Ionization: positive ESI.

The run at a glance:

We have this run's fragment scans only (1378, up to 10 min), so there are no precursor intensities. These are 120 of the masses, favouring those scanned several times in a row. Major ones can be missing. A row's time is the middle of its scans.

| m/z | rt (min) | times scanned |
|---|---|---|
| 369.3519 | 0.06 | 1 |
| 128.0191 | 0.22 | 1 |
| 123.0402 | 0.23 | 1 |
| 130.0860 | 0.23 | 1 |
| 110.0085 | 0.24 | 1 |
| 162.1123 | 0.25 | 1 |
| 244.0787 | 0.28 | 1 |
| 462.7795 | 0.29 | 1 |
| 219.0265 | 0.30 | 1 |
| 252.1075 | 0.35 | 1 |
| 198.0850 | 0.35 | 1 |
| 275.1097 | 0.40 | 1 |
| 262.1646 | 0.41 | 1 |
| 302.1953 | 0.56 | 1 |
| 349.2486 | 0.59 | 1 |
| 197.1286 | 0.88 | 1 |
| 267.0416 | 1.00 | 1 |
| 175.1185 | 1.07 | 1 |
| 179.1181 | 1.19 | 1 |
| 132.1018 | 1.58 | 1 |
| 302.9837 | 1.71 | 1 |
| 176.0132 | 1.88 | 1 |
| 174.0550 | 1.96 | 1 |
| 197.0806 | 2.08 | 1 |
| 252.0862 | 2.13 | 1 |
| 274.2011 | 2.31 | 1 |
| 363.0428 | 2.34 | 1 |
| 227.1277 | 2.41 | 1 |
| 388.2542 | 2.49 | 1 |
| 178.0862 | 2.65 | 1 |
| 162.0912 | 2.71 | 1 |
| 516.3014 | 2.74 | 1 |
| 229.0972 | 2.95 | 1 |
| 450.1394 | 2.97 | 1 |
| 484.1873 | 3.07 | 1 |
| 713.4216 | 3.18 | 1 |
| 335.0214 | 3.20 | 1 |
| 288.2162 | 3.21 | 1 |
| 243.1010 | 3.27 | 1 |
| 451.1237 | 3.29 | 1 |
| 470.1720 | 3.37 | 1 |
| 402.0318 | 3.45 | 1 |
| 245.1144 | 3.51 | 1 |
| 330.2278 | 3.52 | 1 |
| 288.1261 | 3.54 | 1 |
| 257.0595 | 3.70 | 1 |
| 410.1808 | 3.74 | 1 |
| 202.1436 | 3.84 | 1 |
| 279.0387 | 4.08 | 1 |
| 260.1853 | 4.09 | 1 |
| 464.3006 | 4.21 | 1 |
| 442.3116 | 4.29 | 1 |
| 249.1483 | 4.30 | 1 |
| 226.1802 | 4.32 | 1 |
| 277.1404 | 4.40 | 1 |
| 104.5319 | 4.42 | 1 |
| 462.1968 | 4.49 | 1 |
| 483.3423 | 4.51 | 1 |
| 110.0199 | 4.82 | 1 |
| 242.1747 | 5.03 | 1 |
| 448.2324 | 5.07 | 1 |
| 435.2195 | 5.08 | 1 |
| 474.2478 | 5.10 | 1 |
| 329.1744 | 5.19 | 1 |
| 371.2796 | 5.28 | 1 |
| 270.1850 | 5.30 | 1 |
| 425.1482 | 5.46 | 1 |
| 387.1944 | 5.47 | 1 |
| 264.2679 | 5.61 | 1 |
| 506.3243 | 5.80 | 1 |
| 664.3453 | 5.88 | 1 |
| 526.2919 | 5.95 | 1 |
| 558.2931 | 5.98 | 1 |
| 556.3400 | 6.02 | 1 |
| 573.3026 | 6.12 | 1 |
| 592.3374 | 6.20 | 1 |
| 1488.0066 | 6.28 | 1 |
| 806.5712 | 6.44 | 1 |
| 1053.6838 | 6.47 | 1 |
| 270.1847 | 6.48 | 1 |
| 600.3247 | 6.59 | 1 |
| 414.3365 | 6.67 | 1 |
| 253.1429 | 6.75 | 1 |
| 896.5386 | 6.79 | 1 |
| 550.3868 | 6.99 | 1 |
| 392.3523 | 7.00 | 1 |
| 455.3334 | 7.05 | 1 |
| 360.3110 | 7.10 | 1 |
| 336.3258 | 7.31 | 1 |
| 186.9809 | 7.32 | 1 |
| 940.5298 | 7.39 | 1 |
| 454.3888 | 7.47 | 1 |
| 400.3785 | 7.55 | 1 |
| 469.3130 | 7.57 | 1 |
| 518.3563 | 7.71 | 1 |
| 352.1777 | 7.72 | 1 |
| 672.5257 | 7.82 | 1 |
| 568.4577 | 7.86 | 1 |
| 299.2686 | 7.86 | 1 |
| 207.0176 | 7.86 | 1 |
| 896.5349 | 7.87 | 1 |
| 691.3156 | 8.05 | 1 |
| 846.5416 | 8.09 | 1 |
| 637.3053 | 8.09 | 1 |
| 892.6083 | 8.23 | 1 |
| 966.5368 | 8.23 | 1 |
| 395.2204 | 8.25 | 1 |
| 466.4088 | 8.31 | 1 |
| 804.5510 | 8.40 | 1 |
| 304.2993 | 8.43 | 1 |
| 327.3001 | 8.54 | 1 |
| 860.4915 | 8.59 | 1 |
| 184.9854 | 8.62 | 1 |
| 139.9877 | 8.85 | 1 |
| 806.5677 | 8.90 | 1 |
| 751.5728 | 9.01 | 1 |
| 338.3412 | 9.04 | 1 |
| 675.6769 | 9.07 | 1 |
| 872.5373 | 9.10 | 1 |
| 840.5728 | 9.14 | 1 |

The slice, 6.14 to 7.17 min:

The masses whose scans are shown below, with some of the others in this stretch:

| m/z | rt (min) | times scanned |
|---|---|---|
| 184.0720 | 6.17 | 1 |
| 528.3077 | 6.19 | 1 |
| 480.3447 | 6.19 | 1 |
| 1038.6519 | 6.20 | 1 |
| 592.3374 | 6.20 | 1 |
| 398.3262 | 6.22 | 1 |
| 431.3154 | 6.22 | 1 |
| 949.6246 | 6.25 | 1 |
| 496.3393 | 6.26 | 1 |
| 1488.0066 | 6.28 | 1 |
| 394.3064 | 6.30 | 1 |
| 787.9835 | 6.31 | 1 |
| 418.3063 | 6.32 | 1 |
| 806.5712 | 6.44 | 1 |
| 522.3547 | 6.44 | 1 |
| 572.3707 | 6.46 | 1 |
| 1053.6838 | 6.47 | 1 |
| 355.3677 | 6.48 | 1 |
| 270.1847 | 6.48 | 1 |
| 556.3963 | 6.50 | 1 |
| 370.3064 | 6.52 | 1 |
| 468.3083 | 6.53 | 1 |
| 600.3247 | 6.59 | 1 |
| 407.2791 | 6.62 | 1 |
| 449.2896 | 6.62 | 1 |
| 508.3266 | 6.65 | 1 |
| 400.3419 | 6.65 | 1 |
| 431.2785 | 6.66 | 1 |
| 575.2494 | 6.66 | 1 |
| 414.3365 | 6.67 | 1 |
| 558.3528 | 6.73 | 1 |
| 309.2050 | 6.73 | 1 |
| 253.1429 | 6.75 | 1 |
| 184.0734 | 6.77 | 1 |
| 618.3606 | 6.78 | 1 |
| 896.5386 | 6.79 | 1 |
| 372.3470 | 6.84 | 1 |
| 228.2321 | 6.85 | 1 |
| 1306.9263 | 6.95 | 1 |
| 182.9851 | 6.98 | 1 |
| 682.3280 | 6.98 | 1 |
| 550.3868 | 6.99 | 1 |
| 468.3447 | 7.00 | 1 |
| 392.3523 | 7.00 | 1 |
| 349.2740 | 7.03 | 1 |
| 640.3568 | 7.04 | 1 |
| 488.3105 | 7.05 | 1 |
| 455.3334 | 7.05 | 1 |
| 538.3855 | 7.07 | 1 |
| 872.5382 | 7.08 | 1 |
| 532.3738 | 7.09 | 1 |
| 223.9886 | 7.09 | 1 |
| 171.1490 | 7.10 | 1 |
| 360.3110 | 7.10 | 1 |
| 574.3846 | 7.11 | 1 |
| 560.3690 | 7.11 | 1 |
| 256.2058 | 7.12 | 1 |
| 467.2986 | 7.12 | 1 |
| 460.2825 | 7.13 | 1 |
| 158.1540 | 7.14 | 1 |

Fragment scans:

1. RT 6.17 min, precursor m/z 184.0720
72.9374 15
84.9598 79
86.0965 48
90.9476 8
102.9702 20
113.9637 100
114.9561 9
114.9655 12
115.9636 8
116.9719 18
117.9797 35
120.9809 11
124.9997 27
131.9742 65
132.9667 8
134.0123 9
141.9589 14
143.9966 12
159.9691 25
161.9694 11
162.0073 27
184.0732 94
Neutral losses: C3H9N to 124.9997. Fragments with one fitting formula: 86.0965 C5H12N+. Formula: undetermined. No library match.

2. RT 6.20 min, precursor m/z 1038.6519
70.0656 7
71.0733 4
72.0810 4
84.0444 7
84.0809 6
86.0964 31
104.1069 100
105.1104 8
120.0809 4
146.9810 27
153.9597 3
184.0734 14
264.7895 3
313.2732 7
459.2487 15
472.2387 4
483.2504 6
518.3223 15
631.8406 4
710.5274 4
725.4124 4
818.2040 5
Fragments with one fitting formula: 104.1069 C5H14NO+, 86.0964 C5H12N+, 84.0809 C5H10N+, 84.0444 C4H6NO+, 70.0656 C4H8N+. Possible markers: 104.1069 (choline). Formula: undetermined. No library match.

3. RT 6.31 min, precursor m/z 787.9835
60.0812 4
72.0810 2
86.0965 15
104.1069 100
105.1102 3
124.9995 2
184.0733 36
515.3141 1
Fragments with one fitting formula: 104.1069 C5H14NO+, 86.0965 C5H12N+. Possible markers: 104.1069 (choline). Formula: undetermined. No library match.

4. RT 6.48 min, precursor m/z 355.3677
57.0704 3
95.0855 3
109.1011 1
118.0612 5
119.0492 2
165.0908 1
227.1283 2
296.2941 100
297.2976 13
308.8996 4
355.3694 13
Tentatively 3-(hexadecanoylamino)propyl-trimethylazanium, CCCCCCCCCCCCCCCC(=O)NCCC[N+](C)(C)C or a related isomer (C22H47N2O, [M]+).
Peak formulas, by exact mass: 296.2941 = C19H38NO+ loss of C3H9N; 355.3694 = C22H47N2O+ precursor

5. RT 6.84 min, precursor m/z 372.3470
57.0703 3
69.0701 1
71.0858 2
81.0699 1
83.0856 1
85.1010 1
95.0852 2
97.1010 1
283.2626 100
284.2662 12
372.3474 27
Likely 2-hexadecanoyloxyethyl-(2-hydroxyethyl)-dimethylazanium, CCCCCCCCCCCCCCCC(=O)OCC[N+](C)(C)CCO or a close isomer (C22H46NO3, [M]+).
Peak formulas, by exact mass: 283.2626 = C18H35O2+ loss of C4H11NO; 372.3474 = C22H46NO3+ precursor

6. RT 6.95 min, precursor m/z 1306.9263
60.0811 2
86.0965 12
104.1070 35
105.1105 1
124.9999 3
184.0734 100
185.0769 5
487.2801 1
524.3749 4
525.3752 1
Fragments with one fitting formula: 104.1070 C5H14NO+, 86.0965 C5H12N+. Possible markers: 104.1070 (choline). Formula: undetermined. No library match.

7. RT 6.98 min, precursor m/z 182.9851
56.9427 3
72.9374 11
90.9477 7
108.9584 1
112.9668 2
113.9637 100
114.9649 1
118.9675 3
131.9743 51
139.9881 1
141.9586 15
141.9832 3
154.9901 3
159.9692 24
Reads as inorganic or metal-containing ion.

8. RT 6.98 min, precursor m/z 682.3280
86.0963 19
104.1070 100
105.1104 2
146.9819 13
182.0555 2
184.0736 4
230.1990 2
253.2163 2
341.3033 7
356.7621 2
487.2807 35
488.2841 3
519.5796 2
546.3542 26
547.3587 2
Fragments with one fitting formula: 104.1070 C5H14NO+, 86.0963 C5H12N+. Possible markers: 104.1070 (choline). Formula: undetermined. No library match.

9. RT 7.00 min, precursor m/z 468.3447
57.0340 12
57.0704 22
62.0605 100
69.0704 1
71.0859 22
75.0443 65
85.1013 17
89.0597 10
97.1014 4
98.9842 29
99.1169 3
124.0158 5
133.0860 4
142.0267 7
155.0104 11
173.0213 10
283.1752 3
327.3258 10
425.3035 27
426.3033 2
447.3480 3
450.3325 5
Likely the lipid LPE O-18:0 (C23H50NO6P, [M+H]+).
Peak formulas, by exact mass: 57.0340 = C3H5O+; 57.0704 = C4H9+; 62.0605 = C2H8NO+; 71.0859 = C5H11+; 75.0443 = C3H7O2+; 85.1013 = C6H13+; 98.9842 = H4O4P+; 124.0158 = C2H7NO3P+; 142.0267 = C2H9NO4P+; 155.0104 = C3H8O5P+; 173.0213 = C3H10O6P+; 327.3258 = C21H43O2+; 425.3035 = C21H46O6P+ loss of C2H5N; 450.3325 = C23H49NO5P+ loss of H2O

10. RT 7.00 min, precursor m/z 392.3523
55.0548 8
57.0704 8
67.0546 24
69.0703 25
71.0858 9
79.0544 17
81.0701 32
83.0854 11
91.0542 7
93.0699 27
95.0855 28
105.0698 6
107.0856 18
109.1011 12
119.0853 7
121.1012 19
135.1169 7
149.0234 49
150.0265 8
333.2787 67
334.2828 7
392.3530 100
Likely the lipid FA 20:3 ester of choline (C25H46NO2, [M]+).
Peak formulas, by exact mass: 55.0548 = C4H7+; 57.0704 = C4H9+; 67.0546 = C5H7+; 69.0703 = C5H9+; 71.0858 = C5H11+; 79.0544 = C6H7+; 81.0701 = C6H9+; 83.0854 = C6H11+; 91.0542 = C7H7+; 93.0699 = C7H9+; 95.0855 = C7H11+; 105.0698 = C8H9+; 107.0856 = C8H11+; 109.1011 = C8H13+; 119.0853 = C9H11+; 121.1012 = C9H13+; 135.1169 = C10H15+; 333.2787 = C22H37O2+ loss of C3H9N; 392.3530 = C25H46NO2+ precursor

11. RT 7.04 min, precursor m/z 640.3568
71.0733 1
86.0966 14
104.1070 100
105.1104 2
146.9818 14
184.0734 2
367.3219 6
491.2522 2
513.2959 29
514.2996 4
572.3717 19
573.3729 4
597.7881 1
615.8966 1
Fragments with one fitting formula: 104.1070 C5H14NO+, 86.0966 C5H12N+. Possible markers: 104.1070 (choline). Formula: undetermined. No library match.

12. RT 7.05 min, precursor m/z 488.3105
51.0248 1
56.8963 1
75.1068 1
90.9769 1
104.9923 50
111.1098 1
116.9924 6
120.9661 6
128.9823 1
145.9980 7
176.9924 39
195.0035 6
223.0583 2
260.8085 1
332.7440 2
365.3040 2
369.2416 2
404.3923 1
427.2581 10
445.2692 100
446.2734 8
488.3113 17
A weak lead: LPE O-18:1, C23H48NO6P, [M+Na]+.
Peak formulas, by exact mass: 145.9980 = C2H6NNaO3P+; 176.9924 = C3H7NaO5P+; 195.0035 = C3H9NaO6P+; 427.2581 = C21H41NaO5P+ loss of C2H7NO; 445.2692 = C21H43NaO6P+ loss of C2H5N; 488.3113 = C23H48NNaO6P+ precursor

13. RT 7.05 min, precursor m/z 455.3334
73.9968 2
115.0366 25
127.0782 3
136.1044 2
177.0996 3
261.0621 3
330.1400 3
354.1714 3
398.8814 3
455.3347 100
Ion formula probably C24H48NaO6+.
Peak formulas, by exact mass: 115.0366 = C3H8NaO3+; 455.3347 = C24H48NaO6+ precursor

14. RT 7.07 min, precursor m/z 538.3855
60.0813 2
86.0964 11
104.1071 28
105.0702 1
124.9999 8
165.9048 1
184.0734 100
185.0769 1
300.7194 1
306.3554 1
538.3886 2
Fragments are those of a lysophosphatidylcholine. Mass fits LPC 19:0, C27H56NO7P, as [M+H]+. Branching and the place of the chain on the backbone are not determined.
Peak formulas, by exact mass: 86.0964 = C5H12N+; 104.1071 = C5H14NO+; 124.9999 = C2H6O4P+; 184.0734 = C5H15NO4P+; 538.3886 = C27H57NO7P+ precursor

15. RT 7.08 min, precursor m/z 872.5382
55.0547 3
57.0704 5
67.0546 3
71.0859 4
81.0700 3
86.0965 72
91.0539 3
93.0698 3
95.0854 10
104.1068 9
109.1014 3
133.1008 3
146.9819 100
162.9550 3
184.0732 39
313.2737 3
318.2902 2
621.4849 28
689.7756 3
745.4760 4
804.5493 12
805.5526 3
Fragments with one fitting formula: 104.1068 C5H14NO+, 95.0854 C7H11+, 86.0965 C5H12N+. Formula: undetermined. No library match.

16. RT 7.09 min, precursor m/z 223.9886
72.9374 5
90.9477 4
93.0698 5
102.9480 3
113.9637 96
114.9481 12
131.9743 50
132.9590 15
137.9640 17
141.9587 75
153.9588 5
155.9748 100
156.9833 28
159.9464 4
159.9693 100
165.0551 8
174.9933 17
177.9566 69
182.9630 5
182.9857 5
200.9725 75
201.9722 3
Reads as inorganic or metal-containing ion.

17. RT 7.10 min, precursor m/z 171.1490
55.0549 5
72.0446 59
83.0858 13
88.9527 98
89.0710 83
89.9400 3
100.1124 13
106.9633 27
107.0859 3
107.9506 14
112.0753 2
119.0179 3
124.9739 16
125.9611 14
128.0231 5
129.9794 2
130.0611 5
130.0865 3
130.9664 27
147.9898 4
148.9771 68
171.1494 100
Ion C9H19N2O+, likely [M+H]+ of C9H18N2O; structure open.

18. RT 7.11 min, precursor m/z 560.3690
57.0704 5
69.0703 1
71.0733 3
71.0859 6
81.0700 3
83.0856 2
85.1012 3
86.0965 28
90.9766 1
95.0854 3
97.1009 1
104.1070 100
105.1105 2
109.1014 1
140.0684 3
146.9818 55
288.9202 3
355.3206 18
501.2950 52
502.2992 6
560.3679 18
Elutes with scan 14, and the two masses fit one molecule, C27H56NO7P, as [M+H]+ there and [M+Na]+ here. Likely the lipid LPC 19:0 (C27H56NO7P, [M+Na]+).
Peak formulas, by exact mass: 57.0704 = C4H9+; 71.0859 = C5H11+; 86.0965 = C5H12N+; 104.1070 = C5H14NO+; 146.9818 = C2H5NaO4P+; 355.3206 = C22H43O3+; 501.2950 = C24H47NaO7P+ loss of C3H9N; 560.3679 = C27H56NNaO7P+ precursor

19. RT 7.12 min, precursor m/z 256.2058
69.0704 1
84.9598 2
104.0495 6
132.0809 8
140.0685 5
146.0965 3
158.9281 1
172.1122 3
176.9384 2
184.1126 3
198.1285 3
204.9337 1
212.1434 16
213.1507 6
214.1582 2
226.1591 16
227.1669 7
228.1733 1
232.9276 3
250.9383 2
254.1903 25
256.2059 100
Ion formula probably C18H26N+.
Peak formulas, by exact mass: 104.0495 = C7H6N+; 132.0809 = C9H10N+; 146.0965 = C10H12N+; 172.1122 = C12H14N+ loss of C6H12; 184.1126 = C13H14N+ loss of C5H12; 198.1285 = C14H16N+ loss of C4H10; 212.1434 = C15H18N+ loss of C3H8; 213.1507 = C15H19N+•; 214.1582 = C15H20N+ loss of C3H6; 226.1591 = C16H20N+ loss of C2H6; 227.1669 = C16H21N+•; 256.2059 = C18H26N+ precursor

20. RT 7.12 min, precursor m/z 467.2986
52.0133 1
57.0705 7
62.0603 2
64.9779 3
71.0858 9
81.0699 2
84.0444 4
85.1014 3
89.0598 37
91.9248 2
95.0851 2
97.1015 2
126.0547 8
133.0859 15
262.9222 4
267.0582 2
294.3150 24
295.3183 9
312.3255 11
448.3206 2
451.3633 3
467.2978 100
Ion C24H44NaO7+, likely [M+Na]+ of C24H44O7; structure open. This ion alone may not settle the call.
Peak formulas, by exact mass: 57.0705 = C4H9+; 71.0858 = C5H11+; 81.0699 = C6H9+; 85.1014 = C6H13+; 95.0851 = C7H11+; 97.1015 = C7H13+; 467.2978 = C24H44NaO7+ precursor

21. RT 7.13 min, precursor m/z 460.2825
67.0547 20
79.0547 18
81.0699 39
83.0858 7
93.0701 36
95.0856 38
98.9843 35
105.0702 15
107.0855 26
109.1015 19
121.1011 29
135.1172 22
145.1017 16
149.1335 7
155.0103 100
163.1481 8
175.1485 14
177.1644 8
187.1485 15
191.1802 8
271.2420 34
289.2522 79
Fragments with one fitting formula: 163.1481 C12H19+, 145.1017 C11H13+, 135.1172 C10H15+, 121.1011 C9H13+, 109.1015 C8H13+, 107.0855 C8H11+, 105.0702 C8H9+, 95.0856 C7H11+, 93.0701 C7H9+, 83.0858 C6H11+, 81.0699 C6H9+, 79.0547 C6H7+, 67.0547 C5H7+. Formula candidates: C23H43NO6P+, score 0.26. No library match.

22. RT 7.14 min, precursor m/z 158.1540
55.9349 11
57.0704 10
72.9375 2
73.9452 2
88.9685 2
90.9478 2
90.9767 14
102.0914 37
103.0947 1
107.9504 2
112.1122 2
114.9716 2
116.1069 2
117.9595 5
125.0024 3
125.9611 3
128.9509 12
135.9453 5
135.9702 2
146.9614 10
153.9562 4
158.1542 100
Ion C9H20NO+, likely [M+H]+ of C9H19NO; structure open.

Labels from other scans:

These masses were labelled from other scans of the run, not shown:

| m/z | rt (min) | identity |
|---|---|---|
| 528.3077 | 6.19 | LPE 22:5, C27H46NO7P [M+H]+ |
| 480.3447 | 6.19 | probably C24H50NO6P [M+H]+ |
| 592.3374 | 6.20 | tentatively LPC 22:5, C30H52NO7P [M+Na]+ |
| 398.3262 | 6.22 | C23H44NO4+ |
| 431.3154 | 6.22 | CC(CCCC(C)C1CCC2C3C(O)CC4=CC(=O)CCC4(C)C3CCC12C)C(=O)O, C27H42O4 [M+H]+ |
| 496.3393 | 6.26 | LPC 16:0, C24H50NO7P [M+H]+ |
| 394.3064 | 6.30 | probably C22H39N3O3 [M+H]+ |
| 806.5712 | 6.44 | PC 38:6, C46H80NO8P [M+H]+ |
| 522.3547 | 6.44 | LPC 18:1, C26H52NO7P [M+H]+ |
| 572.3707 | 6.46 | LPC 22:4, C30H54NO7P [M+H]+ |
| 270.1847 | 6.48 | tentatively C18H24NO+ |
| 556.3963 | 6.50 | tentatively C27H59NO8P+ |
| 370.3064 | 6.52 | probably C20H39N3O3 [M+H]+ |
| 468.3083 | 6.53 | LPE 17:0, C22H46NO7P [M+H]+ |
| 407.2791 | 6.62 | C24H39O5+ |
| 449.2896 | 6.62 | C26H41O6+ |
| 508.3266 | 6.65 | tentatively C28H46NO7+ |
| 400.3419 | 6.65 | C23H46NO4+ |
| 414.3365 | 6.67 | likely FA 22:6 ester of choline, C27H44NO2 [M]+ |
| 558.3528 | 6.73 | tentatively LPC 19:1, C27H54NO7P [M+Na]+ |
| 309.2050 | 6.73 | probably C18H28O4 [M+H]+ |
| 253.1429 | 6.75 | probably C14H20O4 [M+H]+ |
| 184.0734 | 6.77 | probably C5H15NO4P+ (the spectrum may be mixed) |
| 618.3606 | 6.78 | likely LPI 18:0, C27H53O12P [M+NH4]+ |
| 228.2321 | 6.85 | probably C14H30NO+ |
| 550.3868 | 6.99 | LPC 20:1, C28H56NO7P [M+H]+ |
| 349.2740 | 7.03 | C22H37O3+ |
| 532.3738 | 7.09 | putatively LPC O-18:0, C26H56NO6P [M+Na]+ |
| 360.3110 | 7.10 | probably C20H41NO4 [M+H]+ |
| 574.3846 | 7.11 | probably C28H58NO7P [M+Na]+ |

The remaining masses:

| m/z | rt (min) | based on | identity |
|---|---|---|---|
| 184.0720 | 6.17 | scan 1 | unassigned |
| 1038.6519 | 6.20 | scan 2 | unassigned |
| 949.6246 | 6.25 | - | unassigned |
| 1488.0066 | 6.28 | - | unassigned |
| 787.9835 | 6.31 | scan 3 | unassigned |
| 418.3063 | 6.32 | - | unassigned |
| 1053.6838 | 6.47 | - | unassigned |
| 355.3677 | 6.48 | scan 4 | tentatively 3-(hexadecanoylamino)propyl-trimethylazanium or an isomer, C22H47N2O [M]+, usually a lab contaminant |
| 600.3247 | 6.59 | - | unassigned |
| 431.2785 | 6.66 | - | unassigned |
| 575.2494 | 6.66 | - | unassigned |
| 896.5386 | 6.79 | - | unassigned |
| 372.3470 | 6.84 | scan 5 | likely 2-hexadecanoyloxyethyl-(2-hydroxyethyl)-dimethylazanium or an isomer, C22H46NO3 [M]+ |
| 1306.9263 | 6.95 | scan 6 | unassigned |
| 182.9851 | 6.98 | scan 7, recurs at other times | probably an inorganic or metal-containing ion (perhaps background, or a peak's tail) |
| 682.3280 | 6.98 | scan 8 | unassigned |
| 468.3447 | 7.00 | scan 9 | likely LPE O-18:0, C23H50NO6P [M+H]+ |
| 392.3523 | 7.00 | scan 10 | likely FA 20:3 ester of choline, C25H46NO2 [M]+ |
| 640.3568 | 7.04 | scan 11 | unassigned |
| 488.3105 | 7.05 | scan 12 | tentatively LPE O-18:1, C23H48NO6P [M+Na]+ |
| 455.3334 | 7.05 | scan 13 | tentatively C24H48NaO6+ |
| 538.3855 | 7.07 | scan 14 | LPC 19:0, C27H56NO7P [M+H]+ |
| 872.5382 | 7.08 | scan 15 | unassigned |
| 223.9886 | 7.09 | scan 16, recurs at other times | probably an inorganic or metal-containing ion (perhaps background, or a peak's tail) |
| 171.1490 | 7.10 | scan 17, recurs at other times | probably C9H18N2O [M+H]+ (perhaps background, or a peak's tail) |
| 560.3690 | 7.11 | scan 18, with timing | probably [M+Na]+ of the molecule that gives 538.3855 (LPC 19:0) |
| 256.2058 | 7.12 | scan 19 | tentatively C18H26N+ |
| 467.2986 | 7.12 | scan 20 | probably C24H44O7 [M+Na]+ |
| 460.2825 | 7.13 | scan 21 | unassigned |
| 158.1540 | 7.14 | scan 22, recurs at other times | probably C9H19NO [M+H]+ (perhaps background, or a peak's tail) |

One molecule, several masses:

- At 7.07 min, 2 masses probably come from one molecule, LPC 19:0 (C27H56NO7P): 538.3855 [M+H]+ and 560.3690 [M+Na]+.